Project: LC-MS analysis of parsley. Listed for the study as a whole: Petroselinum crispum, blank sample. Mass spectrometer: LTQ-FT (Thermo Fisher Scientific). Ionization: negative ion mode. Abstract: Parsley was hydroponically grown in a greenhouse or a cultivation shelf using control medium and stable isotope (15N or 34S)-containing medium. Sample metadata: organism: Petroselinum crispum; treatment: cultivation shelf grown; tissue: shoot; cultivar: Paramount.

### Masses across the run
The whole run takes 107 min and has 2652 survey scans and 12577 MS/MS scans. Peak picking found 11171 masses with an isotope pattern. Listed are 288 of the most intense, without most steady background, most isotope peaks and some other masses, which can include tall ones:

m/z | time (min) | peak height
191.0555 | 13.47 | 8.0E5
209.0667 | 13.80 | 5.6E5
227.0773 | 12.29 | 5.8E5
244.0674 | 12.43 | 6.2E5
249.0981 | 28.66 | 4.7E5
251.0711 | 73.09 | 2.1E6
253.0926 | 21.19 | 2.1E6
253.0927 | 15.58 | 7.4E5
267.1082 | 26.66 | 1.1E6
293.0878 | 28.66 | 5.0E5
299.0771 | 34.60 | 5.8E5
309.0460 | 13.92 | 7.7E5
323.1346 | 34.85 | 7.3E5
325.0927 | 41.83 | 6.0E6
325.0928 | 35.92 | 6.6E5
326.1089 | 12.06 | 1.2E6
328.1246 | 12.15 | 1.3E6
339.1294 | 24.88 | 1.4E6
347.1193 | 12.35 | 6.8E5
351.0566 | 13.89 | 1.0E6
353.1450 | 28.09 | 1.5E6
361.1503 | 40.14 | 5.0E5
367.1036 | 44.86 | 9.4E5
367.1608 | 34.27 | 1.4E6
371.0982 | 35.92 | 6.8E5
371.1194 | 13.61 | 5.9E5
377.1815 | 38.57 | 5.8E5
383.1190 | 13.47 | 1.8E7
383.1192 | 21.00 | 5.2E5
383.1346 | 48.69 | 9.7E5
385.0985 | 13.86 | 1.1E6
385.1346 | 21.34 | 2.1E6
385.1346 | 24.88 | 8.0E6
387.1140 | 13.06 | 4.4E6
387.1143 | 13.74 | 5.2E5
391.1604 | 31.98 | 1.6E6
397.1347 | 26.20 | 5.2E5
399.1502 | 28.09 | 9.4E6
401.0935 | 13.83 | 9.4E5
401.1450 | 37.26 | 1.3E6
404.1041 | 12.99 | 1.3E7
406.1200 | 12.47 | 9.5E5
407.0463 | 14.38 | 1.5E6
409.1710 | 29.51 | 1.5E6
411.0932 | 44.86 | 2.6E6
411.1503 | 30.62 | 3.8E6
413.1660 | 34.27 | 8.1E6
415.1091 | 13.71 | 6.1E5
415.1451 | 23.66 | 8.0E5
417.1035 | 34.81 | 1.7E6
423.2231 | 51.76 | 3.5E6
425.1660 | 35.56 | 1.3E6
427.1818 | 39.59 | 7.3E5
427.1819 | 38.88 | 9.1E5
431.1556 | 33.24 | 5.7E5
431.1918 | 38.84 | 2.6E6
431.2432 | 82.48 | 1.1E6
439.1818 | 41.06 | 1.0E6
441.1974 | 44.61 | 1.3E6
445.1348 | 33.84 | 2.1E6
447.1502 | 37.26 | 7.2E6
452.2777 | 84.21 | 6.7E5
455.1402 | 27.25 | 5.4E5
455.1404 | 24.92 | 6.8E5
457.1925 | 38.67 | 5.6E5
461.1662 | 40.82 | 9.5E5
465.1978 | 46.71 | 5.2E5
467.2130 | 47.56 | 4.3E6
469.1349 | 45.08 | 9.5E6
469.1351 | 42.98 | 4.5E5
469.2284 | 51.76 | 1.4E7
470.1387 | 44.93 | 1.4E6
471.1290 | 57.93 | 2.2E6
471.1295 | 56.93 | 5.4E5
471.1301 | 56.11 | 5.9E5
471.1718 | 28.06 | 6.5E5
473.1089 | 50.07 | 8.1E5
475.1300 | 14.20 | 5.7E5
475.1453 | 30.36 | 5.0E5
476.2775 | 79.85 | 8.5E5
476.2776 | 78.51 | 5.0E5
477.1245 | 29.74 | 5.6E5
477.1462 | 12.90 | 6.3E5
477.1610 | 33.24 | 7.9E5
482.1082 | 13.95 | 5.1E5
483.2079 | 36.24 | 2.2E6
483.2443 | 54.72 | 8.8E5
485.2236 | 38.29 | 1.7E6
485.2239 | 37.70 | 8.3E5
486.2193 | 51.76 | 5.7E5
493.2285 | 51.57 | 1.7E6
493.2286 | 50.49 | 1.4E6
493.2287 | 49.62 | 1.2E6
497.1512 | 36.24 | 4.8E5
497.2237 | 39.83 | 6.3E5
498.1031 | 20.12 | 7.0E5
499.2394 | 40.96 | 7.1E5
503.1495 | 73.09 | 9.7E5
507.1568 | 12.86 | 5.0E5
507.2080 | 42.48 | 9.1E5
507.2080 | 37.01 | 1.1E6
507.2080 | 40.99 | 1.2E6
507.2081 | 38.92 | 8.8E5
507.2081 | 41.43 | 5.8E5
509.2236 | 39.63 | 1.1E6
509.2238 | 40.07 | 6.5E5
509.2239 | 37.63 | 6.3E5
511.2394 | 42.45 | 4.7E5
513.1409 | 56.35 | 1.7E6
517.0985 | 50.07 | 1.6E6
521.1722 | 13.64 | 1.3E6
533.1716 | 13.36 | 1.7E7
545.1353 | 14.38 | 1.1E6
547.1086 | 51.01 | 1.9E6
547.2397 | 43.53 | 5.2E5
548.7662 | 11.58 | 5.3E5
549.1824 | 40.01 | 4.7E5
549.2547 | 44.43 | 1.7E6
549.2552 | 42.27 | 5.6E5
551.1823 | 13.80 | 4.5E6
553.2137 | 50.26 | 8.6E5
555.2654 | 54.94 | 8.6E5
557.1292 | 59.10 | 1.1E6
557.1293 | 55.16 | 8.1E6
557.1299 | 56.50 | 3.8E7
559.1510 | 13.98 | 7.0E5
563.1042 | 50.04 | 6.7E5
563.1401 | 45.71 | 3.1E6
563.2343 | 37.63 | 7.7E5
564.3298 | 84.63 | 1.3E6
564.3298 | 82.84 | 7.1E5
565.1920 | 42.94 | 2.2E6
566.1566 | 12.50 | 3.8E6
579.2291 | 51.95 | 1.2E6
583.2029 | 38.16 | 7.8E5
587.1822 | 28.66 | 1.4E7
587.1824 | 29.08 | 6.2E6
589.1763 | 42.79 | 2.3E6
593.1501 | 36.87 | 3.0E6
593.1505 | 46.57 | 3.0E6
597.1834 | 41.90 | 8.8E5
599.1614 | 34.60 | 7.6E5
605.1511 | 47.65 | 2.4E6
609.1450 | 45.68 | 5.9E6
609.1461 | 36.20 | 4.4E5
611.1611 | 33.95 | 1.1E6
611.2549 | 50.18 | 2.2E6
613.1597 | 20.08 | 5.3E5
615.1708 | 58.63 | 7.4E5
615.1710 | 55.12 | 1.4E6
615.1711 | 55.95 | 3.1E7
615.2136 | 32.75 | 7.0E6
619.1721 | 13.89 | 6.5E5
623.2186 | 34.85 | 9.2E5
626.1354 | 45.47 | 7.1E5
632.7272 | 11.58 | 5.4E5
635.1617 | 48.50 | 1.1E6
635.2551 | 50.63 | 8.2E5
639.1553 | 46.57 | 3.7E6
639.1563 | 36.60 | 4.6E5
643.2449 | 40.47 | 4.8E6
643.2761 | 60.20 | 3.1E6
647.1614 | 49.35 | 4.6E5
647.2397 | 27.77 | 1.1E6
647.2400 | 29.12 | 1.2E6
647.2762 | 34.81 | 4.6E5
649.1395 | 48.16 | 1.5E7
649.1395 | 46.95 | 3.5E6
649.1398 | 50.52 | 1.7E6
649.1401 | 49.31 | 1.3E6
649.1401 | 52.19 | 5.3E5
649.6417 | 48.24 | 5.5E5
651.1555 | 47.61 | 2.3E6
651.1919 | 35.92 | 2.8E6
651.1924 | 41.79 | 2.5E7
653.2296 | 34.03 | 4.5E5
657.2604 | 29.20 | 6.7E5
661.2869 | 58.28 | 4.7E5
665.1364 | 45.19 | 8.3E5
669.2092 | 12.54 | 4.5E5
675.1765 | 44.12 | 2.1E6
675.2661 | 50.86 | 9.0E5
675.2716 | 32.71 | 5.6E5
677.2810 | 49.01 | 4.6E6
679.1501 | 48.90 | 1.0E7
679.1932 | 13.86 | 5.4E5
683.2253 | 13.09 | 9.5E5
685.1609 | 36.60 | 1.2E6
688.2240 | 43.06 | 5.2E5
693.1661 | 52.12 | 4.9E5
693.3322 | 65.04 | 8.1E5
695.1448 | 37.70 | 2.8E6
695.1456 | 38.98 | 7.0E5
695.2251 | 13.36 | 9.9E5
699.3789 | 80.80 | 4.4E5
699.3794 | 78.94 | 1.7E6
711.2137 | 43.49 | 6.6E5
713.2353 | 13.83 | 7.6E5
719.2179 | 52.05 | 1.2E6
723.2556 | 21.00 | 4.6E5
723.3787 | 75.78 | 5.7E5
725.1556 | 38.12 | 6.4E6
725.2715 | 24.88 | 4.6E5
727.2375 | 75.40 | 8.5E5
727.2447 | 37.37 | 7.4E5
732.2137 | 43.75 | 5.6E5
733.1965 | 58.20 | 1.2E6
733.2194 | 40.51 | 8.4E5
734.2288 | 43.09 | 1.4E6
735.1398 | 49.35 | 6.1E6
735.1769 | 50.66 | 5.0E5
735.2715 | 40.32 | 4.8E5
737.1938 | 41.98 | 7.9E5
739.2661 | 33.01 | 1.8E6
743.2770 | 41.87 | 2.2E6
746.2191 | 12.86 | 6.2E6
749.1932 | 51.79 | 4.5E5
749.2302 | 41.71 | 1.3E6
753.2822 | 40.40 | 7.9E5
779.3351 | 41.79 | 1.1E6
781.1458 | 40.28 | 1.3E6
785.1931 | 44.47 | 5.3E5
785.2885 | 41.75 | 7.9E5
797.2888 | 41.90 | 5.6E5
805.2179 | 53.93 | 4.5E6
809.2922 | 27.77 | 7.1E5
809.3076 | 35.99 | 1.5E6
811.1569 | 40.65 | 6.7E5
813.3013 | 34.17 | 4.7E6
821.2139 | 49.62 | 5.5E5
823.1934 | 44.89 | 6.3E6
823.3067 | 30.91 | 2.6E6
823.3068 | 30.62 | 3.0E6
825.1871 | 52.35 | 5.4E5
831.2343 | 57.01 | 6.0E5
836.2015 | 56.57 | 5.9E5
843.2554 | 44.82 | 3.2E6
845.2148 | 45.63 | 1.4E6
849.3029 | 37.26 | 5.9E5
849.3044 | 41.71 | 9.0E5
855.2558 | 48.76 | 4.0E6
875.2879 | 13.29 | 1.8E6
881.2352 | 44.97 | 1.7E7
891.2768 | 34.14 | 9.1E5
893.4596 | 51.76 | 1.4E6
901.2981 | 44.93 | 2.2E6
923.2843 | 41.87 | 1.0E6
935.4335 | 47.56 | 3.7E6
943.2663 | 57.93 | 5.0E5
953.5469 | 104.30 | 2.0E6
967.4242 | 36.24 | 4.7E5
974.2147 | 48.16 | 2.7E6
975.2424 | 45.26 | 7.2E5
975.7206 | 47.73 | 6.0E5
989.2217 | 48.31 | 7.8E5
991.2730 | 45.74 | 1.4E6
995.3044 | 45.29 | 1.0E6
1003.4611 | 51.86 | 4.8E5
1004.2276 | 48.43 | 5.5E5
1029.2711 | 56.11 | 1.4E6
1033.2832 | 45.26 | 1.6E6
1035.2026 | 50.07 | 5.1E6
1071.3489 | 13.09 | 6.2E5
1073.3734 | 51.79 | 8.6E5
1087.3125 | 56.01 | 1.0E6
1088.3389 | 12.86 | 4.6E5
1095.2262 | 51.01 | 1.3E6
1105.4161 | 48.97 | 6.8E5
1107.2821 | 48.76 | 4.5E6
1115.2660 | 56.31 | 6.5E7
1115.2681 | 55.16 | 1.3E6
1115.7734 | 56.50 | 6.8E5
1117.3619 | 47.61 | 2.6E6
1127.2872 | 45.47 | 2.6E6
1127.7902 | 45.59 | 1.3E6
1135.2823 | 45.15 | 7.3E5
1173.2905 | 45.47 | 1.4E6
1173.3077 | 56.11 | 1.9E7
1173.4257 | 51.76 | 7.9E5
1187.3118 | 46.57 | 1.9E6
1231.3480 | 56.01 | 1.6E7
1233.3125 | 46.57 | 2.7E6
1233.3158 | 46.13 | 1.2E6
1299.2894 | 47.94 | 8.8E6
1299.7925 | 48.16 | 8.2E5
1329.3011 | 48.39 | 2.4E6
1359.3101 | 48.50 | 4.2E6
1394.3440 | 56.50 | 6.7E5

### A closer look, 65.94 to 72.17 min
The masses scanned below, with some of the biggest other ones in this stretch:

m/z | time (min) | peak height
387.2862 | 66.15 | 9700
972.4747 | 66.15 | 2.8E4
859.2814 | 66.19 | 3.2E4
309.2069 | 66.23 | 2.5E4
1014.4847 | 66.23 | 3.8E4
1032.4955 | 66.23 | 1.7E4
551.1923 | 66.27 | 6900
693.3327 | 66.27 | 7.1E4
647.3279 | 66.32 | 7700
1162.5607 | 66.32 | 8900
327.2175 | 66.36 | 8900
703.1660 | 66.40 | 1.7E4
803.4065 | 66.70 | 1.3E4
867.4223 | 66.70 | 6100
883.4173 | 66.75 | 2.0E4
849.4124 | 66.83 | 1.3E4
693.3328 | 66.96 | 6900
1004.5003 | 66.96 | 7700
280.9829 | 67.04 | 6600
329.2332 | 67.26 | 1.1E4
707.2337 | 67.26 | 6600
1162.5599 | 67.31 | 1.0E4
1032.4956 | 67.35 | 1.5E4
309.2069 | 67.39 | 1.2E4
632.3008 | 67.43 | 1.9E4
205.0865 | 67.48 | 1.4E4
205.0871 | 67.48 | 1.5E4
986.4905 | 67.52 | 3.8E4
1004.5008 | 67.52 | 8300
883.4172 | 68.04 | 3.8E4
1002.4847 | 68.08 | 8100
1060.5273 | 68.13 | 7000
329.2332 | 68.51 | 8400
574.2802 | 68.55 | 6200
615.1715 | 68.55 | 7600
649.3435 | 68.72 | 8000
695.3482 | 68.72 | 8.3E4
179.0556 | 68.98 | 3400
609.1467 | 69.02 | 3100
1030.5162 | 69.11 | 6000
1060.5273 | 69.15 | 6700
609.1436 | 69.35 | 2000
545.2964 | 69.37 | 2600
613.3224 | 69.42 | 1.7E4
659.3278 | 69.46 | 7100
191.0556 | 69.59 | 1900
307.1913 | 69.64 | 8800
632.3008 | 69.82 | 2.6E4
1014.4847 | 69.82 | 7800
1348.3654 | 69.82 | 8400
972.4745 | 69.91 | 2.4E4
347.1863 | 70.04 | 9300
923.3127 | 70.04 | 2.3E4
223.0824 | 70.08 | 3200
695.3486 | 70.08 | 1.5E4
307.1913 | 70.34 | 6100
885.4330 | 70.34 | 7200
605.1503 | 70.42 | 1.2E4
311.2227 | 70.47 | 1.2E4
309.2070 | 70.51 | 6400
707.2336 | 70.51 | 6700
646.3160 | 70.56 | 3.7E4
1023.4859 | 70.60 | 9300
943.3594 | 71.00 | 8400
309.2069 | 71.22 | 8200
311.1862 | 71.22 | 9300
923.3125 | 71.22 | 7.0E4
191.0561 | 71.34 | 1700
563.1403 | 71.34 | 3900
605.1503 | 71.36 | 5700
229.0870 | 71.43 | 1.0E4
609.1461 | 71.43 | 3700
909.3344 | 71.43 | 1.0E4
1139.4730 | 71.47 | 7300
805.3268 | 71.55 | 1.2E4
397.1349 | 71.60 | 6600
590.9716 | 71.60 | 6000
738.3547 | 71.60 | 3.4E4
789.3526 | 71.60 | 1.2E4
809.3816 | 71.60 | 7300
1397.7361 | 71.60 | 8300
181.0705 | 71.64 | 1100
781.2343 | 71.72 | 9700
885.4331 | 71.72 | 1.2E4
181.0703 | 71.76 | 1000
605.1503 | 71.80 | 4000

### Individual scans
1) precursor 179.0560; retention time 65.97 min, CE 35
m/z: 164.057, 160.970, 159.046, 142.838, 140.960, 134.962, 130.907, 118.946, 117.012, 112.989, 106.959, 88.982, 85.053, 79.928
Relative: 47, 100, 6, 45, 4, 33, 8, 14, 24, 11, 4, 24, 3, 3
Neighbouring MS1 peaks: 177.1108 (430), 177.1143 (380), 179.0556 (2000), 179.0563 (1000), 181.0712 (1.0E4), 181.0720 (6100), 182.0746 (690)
Ion formula probably C6H11O6-. A better scan would help confirm this. Much of the strong signal is not assigned to this ion.

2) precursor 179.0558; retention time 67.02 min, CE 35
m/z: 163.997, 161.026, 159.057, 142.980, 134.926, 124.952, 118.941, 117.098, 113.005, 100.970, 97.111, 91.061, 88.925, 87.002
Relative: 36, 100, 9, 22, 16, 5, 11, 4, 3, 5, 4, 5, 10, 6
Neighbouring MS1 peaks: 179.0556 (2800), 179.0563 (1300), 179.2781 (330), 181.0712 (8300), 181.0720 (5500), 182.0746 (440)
Ion formula probably C6H11O6-. A better scan would help confirm this. Much of the strong signal is not assigned to this ion.

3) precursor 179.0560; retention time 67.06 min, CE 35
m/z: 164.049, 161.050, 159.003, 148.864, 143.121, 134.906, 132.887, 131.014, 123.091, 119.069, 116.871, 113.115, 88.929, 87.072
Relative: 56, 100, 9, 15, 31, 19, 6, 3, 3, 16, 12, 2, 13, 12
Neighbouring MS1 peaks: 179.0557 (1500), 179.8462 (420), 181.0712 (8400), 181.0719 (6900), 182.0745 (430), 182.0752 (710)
Likely formula C6H12O6 ([M-H]-, ion C6H11O6-). Much of the strong signal is not assigned to this ion.

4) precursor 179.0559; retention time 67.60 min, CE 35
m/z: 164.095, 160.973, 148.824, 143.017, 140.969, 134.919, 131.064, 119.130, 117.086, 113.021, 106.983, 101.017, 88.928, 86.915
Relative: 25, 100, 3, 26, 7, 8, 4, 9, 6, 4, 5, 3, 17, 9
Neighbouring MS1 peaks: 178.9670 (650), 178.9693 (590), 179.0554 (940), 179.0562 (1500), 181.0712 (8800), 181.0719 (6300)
Ion formula probably C6H11O6-. A better scan would help confirm this. Much of the strong signal is not assigned to this ion. The spectrum may be mixed.

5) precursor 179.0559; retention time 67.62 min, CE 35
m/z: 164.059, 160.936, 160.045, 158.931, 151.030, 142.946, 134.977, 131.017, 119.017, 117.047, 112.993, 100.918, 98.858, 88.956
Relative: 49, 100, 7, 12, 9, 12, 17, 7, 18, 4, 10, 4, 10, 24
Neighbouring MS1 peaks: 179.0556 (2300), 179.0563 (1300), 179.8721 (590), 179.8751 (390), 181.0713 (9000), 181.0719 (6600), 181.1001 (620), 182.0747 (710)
Ion formula probably C6H11O6-. A better scan would help confirm this. Much of the strong signal is not assigned to this ion.

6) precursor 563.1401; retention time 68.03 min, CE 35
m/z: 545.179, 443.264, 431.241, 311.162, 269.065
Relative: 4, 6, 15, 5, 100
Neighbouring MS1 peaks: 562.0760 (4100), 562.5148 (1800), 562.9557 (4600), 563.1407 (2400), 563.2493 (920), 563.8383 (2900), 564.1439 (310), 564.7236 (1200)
Ion formula probably C26H27O14-. A better scan would help confirm this. The spectrum may be mixed.

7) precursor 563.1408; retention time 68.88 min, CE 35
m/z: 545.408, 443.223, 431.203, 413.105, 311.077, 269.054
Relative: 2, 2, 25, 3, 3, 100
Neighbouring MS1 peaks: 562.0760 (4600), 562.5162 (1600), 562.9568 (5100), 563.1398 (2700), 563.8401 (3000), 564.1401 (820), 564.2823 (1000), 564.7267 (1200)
Composition C26H27O14-; not identified further. A better scan would help confirm this. Much of the strong signal is not assigned to this ion. The spectrum may be mixed.

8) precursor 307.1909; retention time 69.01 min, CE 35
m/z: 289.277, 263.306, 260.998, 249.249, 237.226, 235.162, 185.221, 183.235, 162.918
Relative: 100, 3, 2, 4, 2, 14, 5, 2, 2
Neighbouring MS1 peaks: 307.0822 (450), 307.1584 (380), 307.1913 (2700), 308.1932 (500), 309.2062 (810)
Ion formula probably C18H27O4-. Much of the strong signal is not assigned to this ion.

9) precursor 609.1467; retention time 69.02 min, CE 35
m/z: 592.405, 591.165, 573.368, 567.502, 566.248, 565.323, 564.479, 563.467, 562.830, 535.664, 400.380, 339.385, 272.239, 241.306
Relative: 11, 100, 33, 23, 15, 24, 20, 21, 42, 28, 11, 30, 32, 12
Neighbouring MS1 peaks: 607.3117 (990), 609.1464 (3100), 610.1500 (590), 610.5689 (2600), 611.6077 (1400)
Ion formula probably C27H29O16-. A better scan would help confirm this. Much of the strong signal is not assigned to this ion.

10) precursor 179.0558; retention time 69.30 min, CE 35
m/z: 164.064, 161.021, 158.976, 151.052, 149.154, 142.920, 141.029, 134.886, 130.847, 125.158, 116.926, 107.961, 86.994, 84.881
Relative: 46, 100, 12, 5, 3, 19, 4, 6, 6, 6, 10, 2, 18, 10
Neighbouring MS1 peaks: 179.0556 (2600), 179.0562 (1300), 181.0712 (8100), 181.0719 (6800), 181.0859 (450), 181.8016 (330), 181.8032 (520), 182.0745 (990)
Ion formula probably C6H11O6-. A better scan would help confirm this. Much of the strong signal is not assigned to this ion.

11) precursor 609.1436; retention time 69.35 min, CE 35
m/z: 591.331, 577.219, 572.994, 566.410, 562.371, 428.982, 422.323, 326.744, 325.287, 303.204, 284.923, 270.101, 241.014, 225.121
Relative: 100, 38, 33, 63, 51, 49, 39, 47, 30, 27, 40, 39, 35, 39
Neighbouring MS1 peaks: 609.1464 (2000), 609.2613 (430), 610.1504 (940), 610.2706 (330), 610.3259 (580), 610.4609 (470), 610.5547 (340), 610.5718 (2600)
Ion formula probably C27H29O16-. A better scan would help confirm this. Much of the strong signal is not assigned to this ion.

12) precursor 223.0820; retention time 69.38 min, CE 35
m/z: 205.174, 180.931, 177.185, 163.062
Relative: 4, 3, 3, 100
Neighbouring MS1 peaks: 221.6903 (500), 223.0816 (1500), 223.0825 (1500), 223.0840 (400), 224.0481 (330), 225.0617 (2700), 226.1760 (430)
Composition C8H15O7-; not identified further. Estimated probability 0.92.
Peak assignments: 163.062 = C6H11O5-

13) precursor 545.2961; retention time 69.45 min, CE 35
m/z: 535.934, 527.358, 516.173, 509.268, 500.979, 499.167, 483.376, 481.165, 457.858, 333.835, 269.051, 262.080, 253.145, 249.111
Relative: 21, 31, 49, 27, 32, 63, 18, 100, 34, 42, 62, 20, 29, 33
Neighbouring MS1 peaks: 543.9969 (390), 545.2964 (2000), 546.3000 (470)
Ion formula probably C27H45O11-. Much of the strong signal is not assigned to this ion.

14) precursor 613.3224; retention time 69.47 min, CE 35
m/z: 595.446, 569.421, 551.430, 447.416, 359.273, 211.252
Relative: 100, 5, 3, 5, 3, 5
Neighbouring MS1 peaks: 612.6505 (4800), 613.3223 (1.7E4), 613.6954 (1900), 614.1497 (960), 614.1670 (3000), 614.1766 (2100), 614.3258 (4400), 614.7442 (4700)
Ion formula probably C31H49O12-. A better scan would help confirm this. Much of the strong signal is not assigned to this ion.

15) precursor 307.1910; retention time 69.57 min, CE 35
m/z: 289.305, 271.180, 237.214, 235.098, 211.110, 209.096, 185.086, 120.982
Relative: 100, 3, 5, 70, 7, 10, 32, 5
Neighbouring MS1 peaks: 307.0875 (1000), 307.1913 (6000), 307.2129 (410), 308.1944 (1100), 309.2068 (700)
Ion formula probably C18H27O4-. Much of the strong signal is not assigned to this ion.

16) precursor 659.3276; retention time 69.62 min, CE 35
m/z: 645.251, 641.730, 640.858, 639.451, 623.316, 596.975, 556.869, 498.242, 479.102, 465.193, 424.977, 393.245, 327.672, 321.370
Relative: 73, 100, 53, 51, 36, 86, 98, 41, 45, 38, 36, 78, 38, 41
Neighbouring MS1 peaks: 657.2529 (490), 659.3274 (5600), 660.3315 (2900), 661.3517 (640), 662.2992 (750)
Ion formula probably C32H51O14-. Another ion of the same compound would help confirm this. Much of the strong signal is not assigned to this ion.

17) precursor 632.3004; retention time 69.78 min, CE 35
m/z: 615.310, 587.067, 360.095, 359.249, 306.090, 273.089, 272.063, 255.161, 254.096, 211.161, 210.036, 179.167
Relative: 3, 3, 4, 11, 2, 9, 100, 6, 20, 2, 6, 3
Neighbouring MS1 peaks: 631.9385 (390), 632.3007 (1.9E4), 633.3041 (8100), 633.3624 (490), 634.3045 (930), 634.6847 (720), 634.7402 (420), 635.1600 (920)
Ion formula probably C35H43ClN5O4-. Estimated probability 0.61.
Peak assignments: 254.096 = C13H17ClNO2- | 359.249 = C25H31N2-

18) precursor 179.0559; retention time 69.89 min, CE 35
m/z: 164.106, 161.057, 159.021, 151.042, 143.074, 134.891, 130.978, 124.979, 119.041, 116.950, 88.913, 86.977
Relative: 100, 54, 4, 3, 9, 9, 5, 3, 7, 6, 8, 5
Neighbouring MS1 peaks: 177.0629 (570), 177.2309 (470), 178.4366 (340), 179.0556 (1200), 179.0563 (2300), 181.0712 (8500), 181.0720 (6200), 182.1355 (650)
Ion formula probably C6H11O6-. Much of the strong signal is not assigned to this ion.

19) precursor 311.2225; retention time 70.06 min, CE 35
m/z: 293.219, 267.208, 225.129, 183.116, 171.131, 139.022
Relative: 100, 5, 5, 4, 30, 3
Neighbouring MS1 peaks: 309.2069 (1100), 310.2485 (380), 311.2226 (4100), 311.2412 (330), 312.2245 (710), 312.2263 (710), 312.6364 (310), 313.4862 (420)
Likely formula C18H32O4 ([M-H]-, ion C18H31O4-). Much of the strong signal is not assigned to this ion.

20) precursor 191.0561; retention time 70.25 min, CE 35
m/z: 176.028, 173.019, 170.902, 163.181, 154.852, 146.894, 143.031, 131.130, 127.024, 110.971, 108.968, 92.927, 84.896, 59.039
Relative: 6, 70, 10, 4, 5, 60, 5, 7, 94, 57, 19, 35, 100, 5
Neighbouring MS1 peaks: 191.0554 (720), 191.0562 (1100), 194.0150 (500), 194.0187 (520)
Ion formula probably C7H11O6-. Much of the strong signal is not assigned to this ion.

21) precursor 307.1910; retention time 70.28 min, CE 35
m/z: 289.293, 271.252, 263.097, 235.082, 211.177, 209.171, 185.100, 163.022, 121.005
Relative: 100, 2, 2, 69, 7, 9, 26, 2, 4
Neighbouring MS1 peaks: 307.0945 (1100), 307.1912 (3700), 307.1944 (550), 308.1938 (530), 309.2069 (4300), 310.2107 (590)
Ion formula probably C18H27O4-. A better scan would help confirm this. Much of the strong signal is not assigned to this ion.

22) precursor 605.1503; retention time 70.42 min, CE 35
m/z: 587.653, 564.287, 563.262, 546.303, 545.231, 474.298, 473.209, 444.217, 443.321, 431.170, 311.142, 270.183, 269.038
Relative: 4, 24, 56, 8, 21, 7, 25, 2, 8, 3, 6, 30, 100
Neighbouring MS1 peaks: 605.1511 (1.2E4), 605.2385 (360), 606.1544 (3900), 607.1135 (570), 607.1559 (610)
Ion formula probably C28H29O15-. A better scan would help confirm this.

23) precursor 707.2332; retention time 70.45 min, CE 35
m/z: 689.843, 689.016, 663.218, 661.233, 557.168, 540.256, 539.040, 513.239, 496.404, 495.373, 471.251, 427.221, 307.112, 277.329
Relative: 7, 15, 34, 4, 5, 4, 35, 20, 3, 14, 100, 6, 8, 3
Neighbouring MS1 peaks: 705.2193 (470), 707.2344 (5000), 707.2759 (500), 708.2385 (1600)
Ranked ion formulas (unconfirmed): C32H39N2O16-, score 0.10.

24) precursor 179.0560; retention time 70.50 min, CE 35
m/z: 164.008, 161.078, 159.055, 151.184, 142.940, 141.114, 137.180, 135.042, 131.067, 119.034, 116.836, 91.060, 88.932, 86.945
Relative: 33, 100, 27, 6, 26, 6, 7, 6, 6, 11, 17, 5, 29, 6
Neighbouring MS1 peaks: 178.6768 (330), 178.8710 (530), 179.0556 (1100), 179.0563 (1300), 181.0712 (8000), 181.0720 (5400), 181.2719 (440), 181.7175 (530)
Ion formula probably C6H11O6-. Much of the strong signal is not assigned to this ion. The spectrum may be mixed.

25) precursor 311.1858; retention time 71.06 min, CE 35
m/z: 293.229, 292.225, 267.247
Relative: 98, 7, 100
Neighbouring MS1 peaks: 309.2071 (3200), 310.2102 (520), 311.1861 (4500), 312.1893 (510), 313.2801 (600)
Ion formula probably C17H27O5-. Much of the strong signal is not assigned to this ion.

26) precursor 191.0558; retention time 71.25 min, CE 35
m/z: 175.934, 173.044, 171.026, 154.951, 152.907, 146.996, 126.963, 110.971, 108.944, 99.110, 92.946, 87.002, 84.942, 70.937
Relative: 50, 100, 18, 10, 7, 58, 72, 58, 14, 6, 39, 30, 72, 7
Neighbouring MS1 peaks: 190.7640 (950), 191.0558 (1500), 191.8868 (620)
Ion formula probably C7H11O6-. Much of the strong signal is not assigned to this ion.

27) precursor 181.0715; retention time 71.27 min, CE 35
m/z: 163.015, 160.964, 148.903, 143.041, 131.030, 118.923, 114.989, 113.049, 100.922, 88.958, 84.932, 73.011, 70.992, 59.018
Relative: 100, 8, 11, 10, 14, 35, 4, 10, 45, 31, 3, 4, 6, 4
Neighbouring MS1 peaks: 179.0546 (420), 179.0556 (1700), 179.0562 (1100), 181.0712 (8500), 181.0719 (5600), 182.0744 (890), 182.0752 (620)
Ion formula probably C6H13O6-. A better scan would help confirm this. Much of the strong signal is not assigned to this ion.

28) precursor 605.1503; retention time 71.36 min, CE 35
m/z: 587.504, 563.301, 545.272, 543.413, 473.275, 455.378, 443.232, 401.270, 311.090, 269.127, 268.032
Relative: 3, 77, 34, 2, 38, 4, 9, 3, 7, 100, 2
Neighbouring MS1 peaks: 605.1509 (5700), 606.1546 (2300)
Ion formula probably C28H29O15-. A better scan would help confirm this. Much of the strong signal is not assigned to this ion.

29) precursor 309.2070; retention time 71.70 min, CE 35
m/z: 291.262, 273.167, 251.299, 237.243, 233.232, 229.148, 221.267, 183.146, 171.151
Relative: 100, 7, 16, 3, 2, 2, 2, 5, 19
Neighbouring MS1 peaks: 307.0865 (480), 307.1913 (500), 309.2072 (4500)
Ion formula probably C18H29O4-. Much of the strong signal is not assigned to this ion.

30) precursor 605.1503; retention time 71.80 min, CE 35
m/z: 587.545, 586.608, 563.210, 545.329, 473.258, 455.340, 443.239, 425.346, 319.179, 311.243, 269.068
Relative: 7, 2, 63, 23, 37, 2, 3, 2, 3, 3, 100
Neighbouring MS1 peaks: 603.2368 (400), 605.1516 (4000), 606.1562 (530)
Ion formula probably C28H29O15-. Much of the strong signal is not assigned to this ion.

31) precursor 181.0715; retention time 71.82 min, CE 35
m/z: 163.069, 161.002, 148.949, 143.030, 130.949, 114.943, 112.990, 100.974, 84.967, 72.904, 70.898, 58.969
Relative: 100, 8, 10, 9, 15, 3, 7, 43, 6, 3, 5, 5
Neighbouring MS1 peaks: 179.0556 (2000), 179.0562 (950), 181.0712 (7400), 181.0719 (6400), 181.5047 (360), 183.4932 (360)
Ion formula probably C6H13O6-. Much of the strong signal is not assigned to this ion. The spectrum may be mixed.

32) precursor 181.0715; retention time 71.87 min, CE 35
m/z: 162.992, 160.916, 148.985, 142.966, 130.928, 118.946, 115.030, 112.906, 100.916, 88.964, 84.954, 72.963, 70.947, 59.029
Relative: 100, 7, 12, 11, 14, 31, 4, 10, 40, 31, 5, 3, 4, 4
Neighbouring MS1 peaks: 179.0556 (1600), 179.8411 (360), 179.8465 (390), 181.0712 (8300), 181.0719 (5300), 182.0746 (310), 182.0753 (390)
Ion formula probably C6H13O6-. Much of the strong signal is not assigned to this ion.

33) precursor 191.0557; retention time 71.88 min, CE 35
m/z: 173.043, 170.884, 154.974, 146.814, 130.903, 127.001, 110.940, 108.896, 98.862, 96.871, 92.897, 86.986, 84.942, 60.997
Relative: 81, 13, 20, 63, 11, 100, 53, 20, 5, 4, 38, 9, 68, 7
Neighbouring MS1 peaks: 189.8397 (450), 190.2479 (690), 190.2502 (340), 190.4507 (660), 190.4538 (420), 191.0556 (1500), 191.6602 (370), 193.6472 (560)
Ion formula probably C7H11O6-. Much of the strong signal is not assigned to this ion.

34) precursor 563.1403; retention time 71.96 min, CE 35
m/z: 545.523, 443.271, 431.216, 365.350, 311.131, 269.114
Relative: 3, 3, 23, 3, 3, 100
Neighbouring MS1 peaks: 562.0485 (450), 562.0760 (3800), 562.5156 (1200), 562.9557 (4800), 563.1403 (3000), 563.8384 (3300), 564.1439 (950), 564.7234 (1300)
Ion formula probably C26H27O14-. A better scan would help confirm this. Much of the strong signal is not assigned to this ion. The spectrum may be mixed.

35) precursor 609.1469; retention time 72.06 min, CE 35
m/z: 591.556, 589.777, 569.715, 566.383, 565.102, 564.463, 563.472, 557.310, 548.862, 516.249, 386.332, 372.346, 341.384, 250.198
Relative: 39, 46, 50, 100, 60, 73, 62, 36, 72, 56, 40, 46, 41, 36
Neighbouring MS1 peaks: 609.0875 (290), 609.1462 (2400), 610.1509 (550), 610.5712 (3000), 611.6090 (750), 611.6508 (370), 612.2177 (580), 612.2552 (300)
Ion formula probably C27H29O16-. Much of the strong signal is not assigned to this ion.

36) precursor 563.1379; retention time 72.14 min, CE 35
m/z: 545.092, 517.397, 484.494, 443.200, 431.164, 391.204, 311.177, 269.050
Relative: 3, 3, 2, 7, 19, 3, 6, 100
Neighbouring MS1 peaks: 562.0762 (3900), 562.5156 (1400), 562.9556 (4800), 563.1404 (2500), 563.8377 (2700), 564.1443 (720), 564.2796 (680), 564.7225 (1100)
Ion formula probably C26H27O14-. A better scan would help confirm this. The spectrum may be mixed.

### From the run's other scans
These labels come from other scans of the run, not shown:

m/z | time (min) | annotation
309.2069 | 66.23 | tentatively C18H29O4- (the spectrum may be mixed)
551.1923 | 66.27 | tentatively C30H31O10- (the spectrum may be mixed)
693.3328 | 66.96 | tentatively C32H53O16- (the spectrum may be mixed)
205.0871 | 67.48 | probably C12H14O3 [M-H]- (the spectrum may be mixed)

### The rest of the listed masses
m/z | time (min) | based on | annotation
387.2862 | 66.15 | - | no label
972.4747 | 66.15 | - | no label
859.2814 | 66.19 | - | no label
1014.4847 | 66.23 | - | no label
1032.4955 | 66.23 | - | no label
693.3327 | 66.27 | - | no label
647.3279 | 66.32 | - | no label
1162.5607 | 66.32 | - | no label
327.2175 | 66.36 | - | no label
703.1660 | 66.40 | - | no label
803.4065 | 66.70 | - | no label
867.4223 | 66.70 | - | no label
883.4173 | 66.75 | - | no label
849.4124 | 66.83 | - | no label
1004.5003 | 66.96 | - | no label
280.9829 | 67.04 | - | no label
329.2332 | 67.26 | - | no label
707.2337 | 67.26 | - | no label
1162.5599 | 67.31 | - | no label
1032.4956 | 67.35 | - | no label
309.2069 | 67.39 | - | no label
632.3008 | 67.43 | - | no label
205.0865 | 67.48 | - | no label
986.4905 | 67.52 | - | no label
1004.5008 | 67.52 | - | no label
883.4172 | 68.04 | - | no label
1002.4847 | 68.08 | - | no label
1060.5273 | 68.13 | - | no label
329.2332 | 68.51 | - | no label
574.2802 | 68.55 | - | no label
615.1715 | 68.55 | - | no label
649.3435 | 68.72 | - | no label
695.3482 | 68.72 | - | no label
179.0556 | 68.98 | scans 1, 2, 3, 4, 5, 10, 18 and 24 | probably C6H12O6 [M-H]- (the spectrum may be mixed)
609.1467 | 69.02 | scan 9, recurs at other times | tentatively C27H29O16- (the spectrum may be mixed) (perhaps background, or a peak's tail)
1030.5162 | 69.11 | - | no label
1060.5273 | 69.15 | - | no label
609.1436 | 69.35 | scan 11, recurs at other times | tentatively C27H29O16- (the spectrum may be mixed) (perhaps background, or a peak's tail)
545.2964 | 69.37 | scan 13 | tentatively C27H45O11- (the spectrum may be mixed)
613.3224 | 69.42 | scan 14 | tentatively C31H49O12- (the spectrum may be mixed)
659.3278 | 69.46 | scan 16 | tentatively C32H51O14- (the spectrum may be mixed)
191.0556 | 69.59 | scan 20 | tentatively C7H11O6- (the spectrum may be mixed)
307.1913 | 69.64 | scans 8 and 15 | tentatively C18H27O4- (the spectrum may be mixed)
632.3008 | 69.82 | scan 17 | tentatively C35H43ClN5O4-
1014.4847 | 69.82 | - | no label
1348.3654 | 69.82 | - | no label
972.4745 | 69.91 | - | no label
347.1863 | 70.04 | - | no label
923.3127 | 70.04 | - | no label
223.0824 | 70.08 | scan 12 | C8H15O7-
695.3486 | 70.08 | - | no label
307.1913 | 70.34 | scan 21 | tentatively C18H27O4- (the spectrum may be mixed)
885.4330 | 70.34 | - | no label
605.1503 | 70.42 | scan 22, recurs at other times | tentatively C28H29O15- (perhaps background, or a peak's tail)
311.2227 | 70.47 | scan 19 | probably C18H32O4 [M-H]- (the spectrum may be mixed)
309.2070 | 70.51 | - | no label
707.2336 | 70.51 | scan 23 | no label
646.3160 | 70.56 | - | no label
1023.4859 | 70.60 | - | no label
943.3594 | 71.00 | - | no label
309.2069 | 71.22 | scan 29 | tentatively C18H29O4- (the spectrum may be mixed)
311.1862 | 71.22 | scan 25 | tentatively C17H27O5- (the spectrum may be mixed)
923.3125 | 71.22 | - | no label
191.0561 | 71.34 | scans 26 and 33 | tentatively C7H11O6- (the spectrum may be mixed)
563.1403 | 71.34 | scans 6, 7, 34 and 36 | tentatively C26H27O14- (the spectrum may be mixed)
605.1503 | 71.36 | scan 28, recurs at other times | tentatively C28H29O15- (the spectrum may be mixed) (perhaps background, or a peak's tail)
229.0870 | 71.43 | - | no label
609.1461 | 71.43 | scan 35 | tentatively C27H29O16- (the spectrum may be mixed)
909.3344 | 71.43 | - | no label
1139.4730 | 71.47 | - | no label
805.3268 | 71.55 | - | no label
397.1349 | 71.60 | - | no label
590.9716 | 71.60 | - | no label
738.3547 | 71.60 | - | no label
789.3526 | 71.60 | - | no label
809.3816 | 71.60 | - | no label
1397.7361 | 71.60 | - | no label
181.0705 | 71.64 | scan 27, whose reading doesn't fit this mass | no label
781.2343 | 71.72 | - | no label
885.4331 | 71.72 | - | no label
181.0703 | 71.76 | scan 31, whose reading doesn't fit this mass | no label
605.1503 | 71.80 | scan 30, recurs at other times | tentatively C28H29O15- (the spectrum may be mixed) (perhaps background, or a peak's tail)